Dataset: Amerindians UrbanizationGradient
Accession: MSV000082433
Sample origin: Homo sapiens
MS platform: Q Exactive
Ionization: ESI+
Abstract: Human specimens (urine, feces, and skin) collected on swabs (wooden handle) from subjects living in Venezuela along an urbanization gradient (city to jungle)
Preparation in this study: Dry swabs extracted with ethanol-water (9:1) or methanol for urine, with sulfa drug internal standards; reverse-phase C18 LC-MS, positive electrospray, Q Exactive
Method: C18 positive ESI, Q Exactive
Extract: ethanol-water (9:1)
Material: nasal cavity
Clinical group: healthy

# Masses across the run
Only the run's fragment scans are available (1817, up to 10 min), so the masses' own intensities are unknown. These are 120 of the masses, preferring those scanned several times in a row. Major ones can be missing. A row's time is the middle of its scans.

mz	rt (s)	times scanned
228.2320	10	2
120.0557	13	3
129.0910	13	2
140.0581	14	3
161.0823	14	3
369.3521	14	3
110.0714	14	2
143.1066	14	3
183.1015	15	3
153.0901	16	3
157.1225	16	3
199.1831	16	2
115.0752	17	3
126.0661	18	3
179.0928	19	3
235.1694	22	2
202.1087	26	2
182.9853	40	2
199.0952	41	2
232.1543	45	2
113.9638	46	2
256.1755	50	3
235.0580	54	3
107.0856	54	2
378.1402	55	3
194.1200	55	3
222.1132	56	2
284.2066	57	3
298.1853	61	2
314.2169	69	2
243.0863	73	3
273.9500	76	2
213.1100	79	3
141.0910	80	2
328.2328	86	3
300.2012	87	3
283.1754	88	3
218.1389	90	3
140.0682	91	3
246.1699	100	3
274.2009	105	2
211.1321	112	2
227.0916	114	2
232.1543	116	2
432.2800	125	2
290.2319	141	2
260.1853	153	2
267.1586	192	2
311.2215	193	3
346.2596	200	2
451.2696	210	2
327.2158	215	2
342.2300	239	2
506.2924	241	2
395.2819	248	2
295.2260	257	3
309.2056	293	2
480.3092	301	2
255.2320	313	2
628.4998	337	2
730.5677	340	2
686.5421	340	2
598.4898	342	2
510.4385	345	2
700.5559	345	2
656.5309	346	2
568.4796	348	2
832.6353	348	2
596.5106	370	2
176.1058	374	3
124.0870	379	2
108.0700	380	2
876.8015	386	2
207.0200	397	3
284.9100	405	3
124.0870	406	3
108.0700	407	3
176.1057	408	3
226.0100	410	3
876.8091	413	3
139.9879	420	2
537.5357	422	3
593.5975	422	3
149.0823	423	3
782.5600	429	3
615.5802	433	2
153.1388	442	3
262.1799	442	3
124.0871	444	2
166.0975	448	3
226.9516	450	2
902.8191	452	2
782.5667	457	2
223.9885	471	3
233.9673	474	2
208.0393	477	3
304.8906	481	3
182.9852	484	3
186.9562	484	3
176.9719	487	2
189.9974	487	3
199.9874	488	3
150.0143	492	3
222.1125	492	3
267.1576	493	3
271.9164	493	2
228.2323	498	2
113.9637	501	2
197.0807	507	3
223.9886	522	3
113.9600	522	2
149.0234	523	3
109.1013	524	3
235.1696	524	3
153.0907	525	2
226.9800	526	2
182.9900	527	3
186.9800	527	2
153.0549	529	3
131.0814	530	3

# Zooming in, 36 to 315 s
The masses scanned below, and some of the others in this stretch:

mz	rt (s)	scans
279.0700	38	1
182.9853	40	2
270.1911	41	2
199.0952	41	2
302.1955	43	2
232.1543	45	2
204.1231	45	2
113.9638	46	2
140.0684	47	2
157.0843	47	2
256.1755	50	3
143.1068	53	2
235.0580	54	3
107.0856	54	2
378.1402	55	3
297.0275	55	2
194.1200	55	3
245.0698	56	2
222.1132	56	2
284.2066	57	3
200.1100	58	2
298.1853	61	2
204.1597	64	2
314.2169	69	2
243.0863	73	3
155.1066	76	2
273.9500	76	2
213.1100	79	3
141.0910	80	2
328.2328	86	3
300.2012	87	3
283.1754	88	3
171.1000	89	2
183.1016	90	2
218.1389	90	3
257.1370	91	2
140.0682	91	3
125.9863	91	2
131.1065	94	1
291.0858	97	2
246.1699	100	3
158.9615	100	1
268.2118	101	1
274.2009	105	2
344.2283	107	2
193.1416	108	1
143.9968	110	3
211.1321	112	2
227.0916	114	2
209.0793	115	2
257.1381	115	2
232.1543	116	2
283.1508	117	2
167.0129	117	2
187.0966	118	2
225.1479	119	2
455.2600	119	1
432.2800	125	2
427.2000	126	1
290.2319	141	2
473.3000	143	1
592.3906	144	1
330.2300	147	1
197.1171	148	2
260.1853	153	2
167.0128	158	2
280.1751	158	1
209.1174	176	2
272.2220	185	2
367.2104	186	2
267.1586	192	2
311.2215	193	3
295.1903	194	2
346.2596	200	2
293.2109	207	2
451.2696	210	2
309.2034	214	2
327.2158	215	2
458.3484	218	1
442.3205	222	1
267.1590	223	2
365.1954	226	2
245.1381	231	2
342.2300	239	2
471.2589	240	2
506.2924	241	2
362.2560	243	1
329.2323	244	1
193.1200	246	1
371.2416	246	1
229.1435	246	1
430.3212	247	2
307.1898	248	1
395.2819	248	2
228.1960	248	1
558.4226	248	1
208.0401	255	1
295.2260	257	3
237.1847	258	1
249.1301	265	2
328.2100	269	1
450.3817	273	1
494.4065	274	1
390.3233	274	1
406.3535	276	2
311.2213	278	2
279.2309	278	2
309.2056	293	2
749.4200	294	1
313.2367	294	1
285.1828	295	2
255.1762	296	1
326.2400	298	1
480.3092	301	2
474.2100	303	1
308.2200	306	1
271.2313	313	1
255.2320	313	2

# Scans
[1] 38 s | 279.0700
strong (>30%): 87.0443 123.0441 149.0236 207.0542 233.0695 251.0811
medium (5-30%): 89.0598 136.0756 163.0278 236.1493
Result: By mass alone: 89.0598 C4H9O2+, 87.0443 C4H7O2+.

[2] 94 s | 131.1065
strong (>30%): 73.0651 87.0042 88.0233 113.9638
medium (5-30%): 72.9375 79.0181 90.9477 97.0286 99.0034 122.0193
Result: Likely formula C7H14O2 ([M+H]+, ion C7H15O2+). Much of the strong signal is not assigned to this ion.

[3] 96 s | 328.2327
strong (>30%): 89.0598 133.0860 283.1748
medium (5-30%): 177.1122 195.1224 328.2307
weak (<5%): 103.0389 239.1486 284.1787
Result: [M+NH4]+ of C14H30O7; best candidate, uncertain: CCOCCOCCOCCOCCOCCOCCO. (p = 0.63).
Ranked candidates for C14H30O7 [M+NH4]+:
  CCOCCOCCOCCOCCOCCOCCO 63%
  not listed 37%
Annotated peaks:
  89.0598 = C4H9O2+
  103.0389 = C4H7O3+
  133.0860 = C6H13O3+
  177.1122 = C8H17O4+
  195.1224 = C8H19O5+
  239.1486 = C10H23O6+ (C4H11NO lost)
  283.1748 = C12H27O7+ (C2H7N lost)
  328.2307 = precursor

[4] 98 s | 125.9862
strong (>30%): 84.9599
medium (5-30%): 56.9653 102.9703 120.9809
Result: Likely calcium adduct ion: CaC3H4NO2+. (p = 0.65)

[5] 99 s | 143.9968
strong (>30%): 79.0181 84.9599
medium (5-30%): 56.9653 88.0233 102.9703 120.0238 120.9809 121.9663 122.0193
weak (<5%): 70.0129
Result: Likely inorganic or metal-containing ion. A better scan would help confirm this. (p = 0.78)

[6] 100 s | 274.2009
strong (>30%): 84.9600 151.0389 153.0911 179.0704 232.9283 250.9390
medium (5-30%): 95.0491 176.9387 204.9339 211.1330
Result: Tentative composition C14H28NO4+. A better scan would help confirm this. Much of the strong signal is not assigned to this ion.

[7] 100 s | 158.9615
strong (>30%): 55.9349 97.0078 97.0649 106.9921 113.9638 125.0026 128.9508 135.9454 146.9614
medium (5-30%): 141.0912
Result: Likely salt cluster ion. (p = 0.80)

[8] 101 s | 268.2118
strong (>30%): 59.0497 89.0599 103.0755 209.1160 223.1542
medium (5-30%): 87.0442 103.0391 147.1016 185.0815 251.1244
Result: Likely formula C12H26O5 ([M+NH4]+, ion C12H30NO5+). (p = 0.75).
Annotated peaks:
  59.0497 = C3H7O+
  87.0442 = C4H7O2+
  89.0599 = C4H9O2+
  103.0391 = C4H7O3+
  103.0755 = C5H11O2+
  147.1016 = C7H15O3+
  223.1542 = C10H23O5+ (C2H7N lost)

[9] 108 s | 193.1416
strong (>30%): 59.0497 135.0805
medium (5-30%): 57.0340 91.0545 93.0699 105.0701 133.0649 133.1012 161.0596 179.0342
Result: Not annotated.

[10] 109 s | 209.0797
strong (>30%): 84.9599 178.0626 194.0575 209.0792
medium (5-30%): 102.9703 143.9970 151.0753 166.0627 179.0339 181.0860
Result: Neutral losses: CO to 181.0860.

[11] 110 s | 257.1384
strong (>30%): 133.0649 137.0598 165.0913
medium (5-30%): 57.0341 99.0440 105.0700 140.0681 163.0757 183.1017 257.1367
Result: [M+H]+ of C13H20O5; best candidate, uncertain: 2-[4-(3-Hydroxypropyl)-2-methoxyphenoxy]-1,3-propanediol, COc1cc(CCCO)ccc1OC(CO)CO. (p = 0.63).
Ranked candidates for C13H20O5 [M+H]+:
  2-[4-(3-Hydroxypropyl)-2-methoxyphenoxy]-1,3-propanediol, COc1cc(CCCO)ccc1OC(CO)CO 63%
  not listed 37%
Annotated peaks:
  57.0341 = C3H5O+
  99.0440 = C5H7O2+
  105.0700 = C8H9+
  133.0649 = C9H9O+
  137.0598 = C8H9O2+
  163.0757 = C10H11O2+
  165.0913 = C10H13O2+ (C3H8O3 lost)
  183.1017 = C10H15O3+ (C3H6O2 lost)
  257.1367 = precursor

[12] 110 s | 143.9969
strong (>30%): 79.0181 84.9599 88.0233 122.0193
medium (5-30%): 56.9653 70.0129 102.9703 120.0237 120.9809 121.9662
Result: Likely inorganic or metal-containing ion. A better scan would help confirm this. (p = 0.78)

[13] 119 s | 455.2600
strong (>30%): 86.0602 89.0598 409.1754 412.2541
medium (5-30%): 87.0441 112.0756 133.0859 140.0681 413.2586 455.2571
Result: Neutral losses: HNCO to 412.2541. By mass alone: 89.0598 C4H9O2+, 87.0441 C4H7O2+, 86.0602 C4H8NO+.

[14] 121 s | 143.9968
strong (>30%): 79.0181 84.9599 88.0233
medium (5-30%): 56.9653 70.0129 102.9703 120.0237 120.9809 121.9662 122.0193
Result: Likely inorganic or metal-containing ion. A better scan would help confirm this. (p = 0.78)

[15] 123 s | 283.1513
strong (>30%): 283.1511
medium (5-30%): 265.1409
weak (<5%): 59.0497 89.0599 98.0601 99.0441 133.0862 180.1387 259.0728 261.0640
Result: Tentative composition C13H24NaO5+. A better scan would help confirm this. (p = 0.82).
Annotated peaks:
  59.0497 = C3H7O+
  89.0599 = C4H9O2+
  99.0441 = C5H7O2+
  133.0862 = C6H13O3+
  265.1409 = C13H22NaO4+ (H2O lost)
  283.1511 = precursor

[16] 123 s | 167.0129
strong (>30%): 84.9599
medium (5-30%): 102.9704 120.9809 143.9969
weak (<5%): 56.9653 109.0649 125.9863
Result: Likely inorganic or metal-containing ion. (p = 0.80)

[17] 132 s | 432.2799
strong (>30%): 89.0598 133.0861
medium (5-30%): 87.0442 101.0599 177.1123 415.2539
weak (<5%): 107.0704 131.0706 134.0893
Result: [M+NH4]+ of C18H38O10, probably Nonaethylene glycol, OCCOCCOCCOCCOCCOCCOCCOCCOCCO. (p = 0.87).
Ranked candidates for C18H38O10 [M+NH4]+:
  Nonaethylene glycol, OCCOCCOCCOCCOCCOCCOCCOCCOCCO 87%
  not listed 13%
Annotated peaks:
  87.0442 = C4H7O2+
  89.0598 = C4H9O2+ from *CCOCCO
  101.0599 = C5H9O2+
  133.0861 = C6H13O3+ from *CCOCCOCCO
  177.1123 = C8H17O4+ from *CCOCCOCCOCCO
  415.2539 = C18H39O10+ (NH3 lost)

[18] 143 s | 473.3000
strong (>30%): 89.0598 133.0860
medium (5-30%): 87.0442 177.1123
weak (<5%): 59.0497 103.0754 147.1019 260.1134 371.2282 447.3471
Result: Tentative composition C22H41N4O7+. A better scan would help confirm this. (p = 0.53).
Annotated peaks:
  59.0497 = C3H7O+
  87.0442 = C4H7O2+
  89.0598 = C4H9O2+
  133.0860 = C6H13O3+
  177.1123 = C8H17O4+

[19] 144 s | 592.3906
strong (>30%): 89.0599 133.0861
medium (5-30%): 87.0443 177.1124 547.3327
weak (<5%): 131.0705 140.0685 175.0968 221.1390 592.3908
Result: Likely formula C26H54O13 ([M+NH4]+, ion C26H58NO13+). (p = 0.77).
Ranked candidates for C26H54O13 [M+NH4]+:
  CCOCCOCCOCCOCCOCCOCCOCCOCCOCCOCCOCCOCCO 43%
  OCCOCCOCCOCCOCCOCCCCOCCOCCOCCOCCOCCOCCO 5%
  not listed 52%
Annotated peaks:
  87.0443 = C4H7O2+
  89.0599 = C4H9O2+
  131.0705 = C6H11O3+
  133.0861 = C6H13O3+
  177.1124 = C8H17O4+
  547.3327 = C24H51O13+ (C2H7N lost)
  592.3908 = precursor

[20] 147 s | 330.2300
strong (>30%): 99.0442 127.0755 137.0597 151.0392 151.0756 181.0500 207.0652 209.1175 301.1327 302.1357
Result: No confident match or formula.

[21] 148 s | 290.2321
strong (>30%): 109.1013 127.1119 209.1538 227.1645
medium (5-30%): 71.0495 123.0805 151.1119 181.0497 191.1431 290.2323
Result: Likely formula C15H28O4 ([M+NH4]+, ion C15H32NO4+). (p = 0.85).
Annotated peaks:
  71.0495 = C4H7O+
  109.1013 = C8H13+
  123.0805 = C8H11O+
  127.1119 = C8H15O+
  151.1119 = C10H15O+
  191.1431 = C13H19O+
  209.1538 = C13H21O2+
  227.1645 = C13H23O3+
  290.2323 = precursor

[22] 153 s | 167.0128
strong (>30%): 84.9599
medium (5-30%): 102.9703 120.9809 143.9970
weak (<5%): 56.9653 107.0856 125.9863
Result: Likely inorganic or metal-containing ion. (p = 0.80)

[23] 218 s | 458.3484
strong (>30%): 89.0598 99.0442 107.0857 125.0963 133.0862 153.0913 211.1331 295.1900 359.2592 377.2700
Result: Ranked ion formulas (unconfirmed): C25H48NO6+, score 0.77. If C25H48NO6+: fragments: 377.2700 C23H37O4+, 359.2592 C23H35O3+, 211.1331 C12H19O3+, 153.0913 C9H13O2+, 125.0963 C8H13O+, 107.0857 C8H11+, 99.0442 C5H7O2+.

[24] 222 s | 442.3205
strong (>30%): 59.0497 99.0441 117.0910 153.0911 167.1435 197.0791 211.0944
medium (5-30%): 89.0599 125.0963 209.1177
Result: By mass alone: 167.1435 C11H19O+, 89.0599 C4H9O2+, 59.0497 C3H7O+.

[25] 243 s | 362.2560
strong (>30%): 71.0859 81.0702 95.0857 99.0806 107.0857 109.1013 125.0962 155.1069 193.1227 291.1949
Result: Likely formula C18H32O6 ([M+NH4]+, ion C18H36NO6+). (p = 0.97).
Annotated peaks:
  71.0859 = C5H11+
  81.0702 = C6H9+
  95.0857 = C7H11+
  99.0806 = C6H11O+
  107.0857 = C8H11+
  109.1013 = C8H13+
  125.0962 = C8H13O+
  155.1069 = C9H15O2+
  193.1227 = C12H17O2+
  291.1949 = C18H27O3+

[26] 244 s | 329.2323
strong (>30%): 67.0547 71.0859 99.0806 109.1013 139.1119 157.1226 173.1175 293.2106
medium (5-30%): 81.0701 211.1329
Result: Likely formula C18H32O5 ([M+H]+, ion C18H33O5+). (p = 0.83).
Annotated peaks:
  67.0547 = C5H7+
  71.0859 = C5H11+
  81.0701 = C6H9+
  99.0806 = C6H11O+
  109.1013 = C8H13+
  139.1119 = C9H15O+
  157.1226 = C9H17O2+
  173.1175 = C9H17O3+
  211.1329 = C12H19O3+
  293.2106 = C18H29O3+ (2 H2O lost)

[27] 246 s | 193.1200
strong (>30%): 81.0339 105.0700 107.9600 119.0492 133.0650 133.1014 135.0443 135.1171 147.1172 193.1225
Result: Ion formula C12H17O2+; adduct and structure open. (p = 0.91).
Annotated peaks:
  81.0339 = C5H5O+
  105.0700 = C8H9+ (C4H8O2 lost)
  119.0492 = C8H7O+ (C4H10O lost)
  133.0650 = C9H9O+ (C3H8O lost)
  133.1014 = C10H13+ (C2H4O2 lost)
  135.0443 = C8H7O2+ (C4H10 lost)
  135.1171 = C10H15+ (C2H2O2 lost)
  147.1172 = C11H15+ (CH2O2 lost)
  193.1225 = precursor

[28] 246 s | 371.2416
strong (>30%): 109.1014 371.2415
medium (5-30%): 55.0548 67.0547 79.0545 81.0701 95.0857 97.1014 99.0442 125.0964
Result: Tentative composition C20H35O6+. Another ion of the same compound would help confirm this. (p = 0.55).
Annotated peaks:
  55.0548 = C4H7+
  67.0547 = C5H7+
  79.0545 = C6H7+
  81.0701 = C6H9+
  95.0857 = C7H11+
  97.1014 = C7H13+
  99.0442 = C5H7O2+
  109.1014 = C8H13+
  125.0964 = C8H13O+
  371.2415 = precursor

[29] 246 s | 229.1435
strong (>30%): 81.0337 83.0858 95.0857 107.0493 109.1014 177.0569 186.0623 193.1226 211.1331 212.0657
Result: Ion formula C12H21O4+; adduct and structure open. (p = 1.00).
Annotated peaks:
  81.0337 = C5H5O+
  83.0858 = C6H11+
  95.0857 = C7H11+
  107.0493 = C7H7O+
  109.1014 = C8H13+
  193.1226 = C12H17O2+ (2 H2O lost)
  211.1331 = C12H19O3+ (H2O lost)

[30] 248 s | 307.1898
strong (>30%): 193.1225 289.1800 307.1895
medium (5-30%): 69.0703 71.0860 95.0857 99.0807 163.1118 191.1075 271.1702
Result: Ion formula C18H27O4+; adduct and structure open. (p = 0.97).
Annotated peaks:
  69.0703 = C5H9+
  71.0860 = C5H11+
  95.0857 = C7H11+
  99.0807 = C6H11O+
  163.1118 = C11H15O+
  191.1075 = C12H15O2+
  193.1225 = C12H17O2+
  271.1702 = C18H23O2+ (2 H2O lost)
  289.1800 = C18H25O3+ (H2O lost)
  307.1895 = precursor

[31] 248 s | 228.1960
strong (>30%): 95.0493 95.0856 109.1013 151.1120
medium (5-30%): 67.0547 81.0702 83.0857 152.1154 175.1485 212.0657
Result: Likely formula C13H22O2 ([M+NH4]+, ion C13H26NO2+). (p = 0.96).
Annotated peaks:
  67.0547 = C5H7+
  81.0702 = C6H9+
  83.0857 = C6H11+
  95.0493 = C6H7O+
  95.0856 = C7H11+
  109.1013 = C8H13+
  151.1120 = C10H15O+
  175.1485 = C13H19+ (2 H2O + NH3 lost)

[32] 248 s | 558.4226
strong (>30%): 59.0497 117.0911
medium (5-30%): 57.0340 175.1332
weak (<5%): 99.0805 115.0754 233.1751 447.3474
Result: Best structure, with high confidence: PPG (9), CC(O)COC(C)COC(C)COC(C)COC(C)COC(C)COC(C)COC(C)COC(C)CO (C27H56O10, [M+NH4]+). (p = 0.97).
Ranked candidates for C27H56O10 [M+NH4]+:
  PPG (9), CC(O)COC(C)COC(C)COC(C)COC(C)COC(C)COC(C)COC(C)COC(C)CO 97%
  not listed 3%
Annotated peaks:
  57.0340 = C3H5O+
  59.0497 = C3H7O+
  117.0911 = C6H13O2+
  175.1332 = C9H19O3+
  233.1751 = C12H25O4+

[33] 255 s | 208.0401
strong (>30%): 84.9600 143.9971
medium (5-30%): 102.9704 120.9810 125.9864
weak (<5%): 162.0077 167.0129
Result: Likely calcium adduct ion: CaC7H10N3O2+. (p = 0.80)

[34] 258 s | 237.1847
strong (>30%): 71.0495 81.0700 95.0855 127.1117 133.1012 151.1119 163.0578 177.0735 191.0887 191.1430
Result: Ion formula C15H25O2+; adduct and structure open. (p = 1.00).
Annotated peaks:
  71.0495 = C4H7O+
  81.0700 = C6H9+
  95.0855 = C7H11+
  127.1117 = C8H15O+
  133.1012 = C10H13+
  151.1119 = C10H15O+ (C5H10O lost)
  191.1430 = C13H19O+ (C2H6O lost)

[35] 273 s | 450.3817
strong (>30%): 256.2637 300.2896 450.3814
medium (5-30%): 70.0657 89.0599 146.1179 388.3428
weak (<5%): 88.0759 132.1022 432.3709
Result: Tentative composition C24H52NO6+. A better scan would help confirm this. (p = 0.69).
Ranked candidates for C24H51NO6 [M+H]+:
  CCCCCCCCCCCCN(CCOCCOCCO)CCOCCOCCO 10%
  CCCCCCCCCCCCN(CCOCCO)CCOCCOCCOCCO (in silico) 10%
  not listed 80%
Annotated peaks:
  70.0657 = C4H8N+
  88.0759 = C4H10NO+
  132.1022 = C6H14NO2+
  146.1179 = C7H16NO2+
  256.2637 = C16H34NO+
  300.2896 = C18H38NO2+
  388.3428 = C22H46NO4+ (C2H6O2 lost)
  432.3709 = C24H50NO5+ (H2O lost)
  450.3814 = precursor

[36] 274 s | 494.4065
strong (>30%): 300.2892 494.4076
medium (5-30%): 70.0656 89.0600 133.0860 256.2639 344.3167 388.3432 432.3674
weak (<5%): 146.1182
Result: Tentative composition C26H56NO7+. A better scan would help confirm this. (p = 0.73).
Annotated peaks:
  70.0656 = C4H8N+
  146.1182 = C7H16NO2+
  256.2639 = C16H34NO+
  300.2892 = C18H38NO2+
  344.3167 = C20H42NO3+
  388.3432 = C22H46NO4+
  432.3674 = C24H50NO5+ (C2H6O2 lost)
  494.4076 = precursor

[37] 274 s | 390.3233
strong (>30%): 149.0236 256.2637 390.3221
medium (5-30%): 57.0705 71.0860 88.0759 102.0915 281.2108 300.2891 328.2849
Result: Tentative composition C21H44NO5+. (p = 0.75).
Annotated peaks:
  57.0705 = C4H9+
  71.0860 = C5H11+
  88.0759 = C4H10NO+
  102.0915 = C5H12NO+
  256.2637 = C16H34NO+
  300.2891 = C18H38NO2+ (C3H6O3 lost)
  328.2849 = C19H38NO3+ (C2H6O2 lost)
  390.3221 = precursor

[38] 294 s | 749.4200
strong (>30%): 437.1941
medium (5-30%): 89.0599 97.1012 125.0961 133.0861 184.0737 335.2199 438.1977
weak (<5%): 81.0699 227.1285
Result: By mass alone: 97.1012 C7H13+, 89.0599 C4H9O2+.

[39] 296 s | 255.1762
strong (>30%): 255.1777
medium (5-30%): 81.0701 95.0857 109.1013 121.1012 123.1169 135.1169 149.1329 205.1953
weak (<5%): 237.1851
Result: Tentative composition C15H27OS+. (p = 0.76).
Annotated peaks:
  81.0701 = C6H9+
  95.0857 = C7H11+
  109.1013 = C8H13+
  121.1012 = C9H13+
  123.1169 = C9H15+
  135.1169 = C10H15+
  149.1329 = C11H17+
  205.1953 = C15H25+ (H2OS lost)
  255.1777 = precursor

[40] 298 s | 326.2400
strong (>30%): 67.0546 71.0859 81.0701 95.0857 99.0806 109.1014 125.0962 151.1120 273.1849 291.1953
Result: By mass alone: 109.1014 C8H13+, 95.0857 C7H11+, 81.0701 C6H9+, 71.0859 C5H11+, 67.0546 C5H7+.

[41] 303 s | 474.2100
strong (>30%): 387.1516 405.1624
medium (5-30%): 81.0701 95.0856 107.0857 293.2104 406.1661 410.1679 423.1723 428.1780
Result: Ranked ion formulas (unconfirmed): C18H37NO11P+, score 0.12. By mass alone: 107.0857 C8H11+, 95.0856 C7H11+, 81.0701 C6H9+.

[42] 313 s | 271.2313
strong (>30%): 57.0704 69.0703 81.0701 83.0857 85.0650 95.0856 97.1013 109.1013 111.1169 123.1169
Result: By mass alone: 69.0703 C5H9+, 57.0704 C4H9+.

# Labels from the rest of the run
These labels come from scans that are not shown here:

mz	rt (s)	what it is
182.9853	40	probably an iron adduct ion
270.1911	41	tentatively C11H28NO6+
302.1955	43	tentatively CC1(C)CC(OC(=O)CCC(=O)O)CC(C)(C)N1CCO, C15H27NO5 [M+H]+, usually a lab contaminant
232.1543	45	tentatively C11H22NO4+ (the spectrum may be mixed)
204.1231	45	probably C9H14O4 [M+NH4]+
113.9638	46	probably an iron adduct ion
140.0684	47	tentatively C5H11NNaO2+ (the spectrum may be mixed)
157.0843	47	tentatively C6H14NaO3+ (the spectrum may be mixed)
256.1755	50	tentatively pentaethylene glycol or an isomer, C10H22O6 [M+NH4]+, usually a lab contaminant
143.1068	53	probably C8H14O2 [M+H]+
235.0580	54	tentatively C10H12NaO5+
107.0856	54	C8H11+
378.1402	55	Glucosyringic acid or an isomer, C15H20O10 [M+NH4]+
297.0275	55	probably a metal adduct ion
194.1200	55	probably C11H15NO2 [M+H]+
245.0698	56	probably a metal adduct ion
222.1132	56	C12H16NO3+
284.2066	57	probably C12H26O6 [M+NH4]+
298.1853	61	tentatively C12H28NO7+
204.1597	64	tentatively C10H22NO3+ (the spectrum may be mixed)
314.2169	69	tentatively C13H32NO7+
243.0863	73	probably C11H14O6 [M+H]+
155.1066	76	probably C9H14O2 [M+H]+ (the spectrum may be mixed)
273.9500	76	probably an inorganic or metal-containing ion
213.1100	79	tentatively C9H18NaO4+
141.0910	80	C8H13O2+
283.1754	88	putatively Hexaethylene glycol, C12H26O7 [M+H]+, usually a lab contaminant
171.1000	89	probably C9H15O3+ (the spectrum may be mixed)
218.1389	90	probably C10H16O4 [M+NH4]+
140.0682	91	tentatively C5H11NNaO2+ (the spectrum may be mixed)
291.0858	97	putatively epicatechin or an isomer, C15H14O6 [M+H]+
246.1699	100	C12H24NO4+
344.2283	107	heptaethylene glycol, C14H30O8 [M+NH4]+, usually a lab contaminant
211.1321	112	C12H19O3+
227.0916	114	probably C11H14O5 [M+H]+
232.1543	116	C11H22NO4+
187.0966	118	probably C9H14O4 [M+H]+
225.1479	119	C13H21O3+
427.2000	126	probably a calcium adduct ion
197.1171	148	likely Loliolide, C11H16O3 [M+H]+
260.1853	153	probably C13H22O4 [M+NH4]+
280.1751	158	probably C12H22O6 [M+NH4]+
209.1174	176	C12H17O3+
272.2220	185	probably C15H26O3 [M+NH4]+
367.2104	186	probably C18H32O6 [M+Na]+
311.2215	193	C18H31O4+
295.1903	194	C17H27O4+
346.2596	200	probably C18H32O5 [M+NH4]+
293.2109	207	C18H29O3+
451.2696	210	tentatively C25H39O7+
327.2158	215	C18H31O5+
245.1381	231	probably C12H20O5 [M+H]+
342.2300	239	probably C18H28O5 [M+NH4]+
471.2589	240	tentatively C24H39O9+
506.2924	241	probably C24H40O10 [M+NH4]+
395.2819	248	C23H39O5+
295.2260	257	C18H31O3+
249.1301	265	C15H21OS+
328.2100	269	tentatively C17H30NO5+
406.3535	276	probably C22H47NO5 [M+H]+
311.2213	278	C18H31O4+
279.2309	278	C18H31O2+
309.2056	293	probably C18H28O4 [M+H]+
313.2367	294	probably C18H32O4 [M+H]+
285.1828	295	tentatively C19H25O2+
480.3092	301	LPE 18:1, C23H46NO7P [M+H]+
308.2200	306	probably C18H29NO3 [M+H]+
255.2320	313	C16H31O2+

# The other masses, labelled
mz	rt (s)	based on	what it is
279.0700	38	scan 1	unlabelled
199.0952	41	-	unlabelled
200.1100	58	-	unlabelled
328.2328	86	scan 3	tentatively CCOCCOCCOCCOCCOCCOCCO, C14H30O7 [M+NH4]+, usually a lab contaminant
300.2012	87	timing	probably [M+NH4]+ of the molecule that gives 283.1754 (putatively Hexaethylene glycol), usually a lab contaminant
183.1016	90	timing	probably [M+H-H2O]+ of the molecule that gives 218.1389 (C10H16O4)
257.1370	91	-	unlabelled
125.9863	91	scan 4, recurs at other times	probably a calcium adduct ion (perhaps background, or a peak's tail)
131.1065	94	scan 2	probably C7H14O2 [M+H]+ (the spectrum may be mixed)
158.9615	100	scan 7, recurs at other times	probably a salt cluster ion (perhaps background, or a peak's tail)
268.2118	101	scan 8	probably C12H26O5 [M+NH4]+
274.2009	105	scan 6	tentatively C14H28NO4+ (the spectrum may be mixed)
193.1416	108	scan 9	unlabelled
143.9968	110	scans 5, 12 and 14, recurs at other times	probably an inorganic or metal-containing ion (perhaps background, or a peak's tail)
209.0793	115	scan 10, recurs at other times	unlabelled (perhaps background, or a peak's tail)
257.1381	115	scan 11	tentatively 2-[4-(3-Hydroxypropyl)-2-methoxyphenoxy]-1,3-propanediol, C13H20O5 [M+H]+
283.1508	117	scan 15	tentatively C13H24NaO5+
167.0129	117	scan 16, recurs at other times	probably an inorganic or metal-containing ion (perhaps background, or a peak's tail)
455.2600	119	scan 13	unlabelled
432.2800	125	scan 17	likely Nonaethylene glycol, C18H38O10 [M+NH4]+, usually a lab contaminant
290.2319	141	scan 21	probably C15H28O4 [M+NH4]+
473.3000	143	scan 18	tentatively C22H41N4O7+
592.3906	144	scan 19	probably C26H54O13 [M+NH4]+, in a PEG-type series, so probably a contaminant
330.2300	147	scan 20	unlabelled
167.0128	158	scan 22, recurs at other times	probably an inorganic or metal-containing ion (perhaps background, or a peak's tail)
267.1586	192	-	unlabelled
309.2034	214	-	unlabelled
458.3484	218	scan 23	unlabelled
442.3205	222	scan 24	unlabelled
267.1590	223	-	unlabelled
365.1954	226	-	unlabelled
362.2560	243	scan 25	probably C18H32O6 [M+NH4]+
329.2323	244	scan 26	probably C18H32O5 [M+H]+
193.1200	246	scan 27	C12H17O2+
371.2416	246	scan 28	tentatively C20H35O6+
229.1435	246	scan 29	C12H21O4+
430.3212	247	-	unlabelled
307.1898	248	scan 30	C18H27O4+
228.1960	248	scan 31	probably C13H22O2 [M+NH4]+
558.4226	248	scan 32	PPG (9), C27H56O10 [M+NH4]+, usually a lab contaminant
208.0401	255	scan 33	probably a calcium adduct ion
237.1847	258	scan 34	C15H25O2+
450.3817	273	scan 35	tentatively C24H52NO6+
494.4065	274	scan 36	tentatively C26H56NO7+
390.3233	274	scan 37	tentatively C21H44NO5+
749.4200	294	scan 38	unlabelled
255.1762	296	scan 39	tentatively C15H27OS+
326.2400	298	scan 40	unlabelled
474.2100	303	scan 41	unlabelled
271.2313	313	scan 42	unlabelled

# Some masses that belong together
- At 88 s, 2 masses probably come from one molecule, putatively Hexaethylene glycol (C12H26O7), usually a lab contaminant: 283.1754 [M+H]+ and 300.2012 [M+NH4]+.
- At 90 s, 2 masses probably come from one molecule, C10H16O4: 218.1389 [M+NH4]+ and 183.1016 [M+H-H2O]+.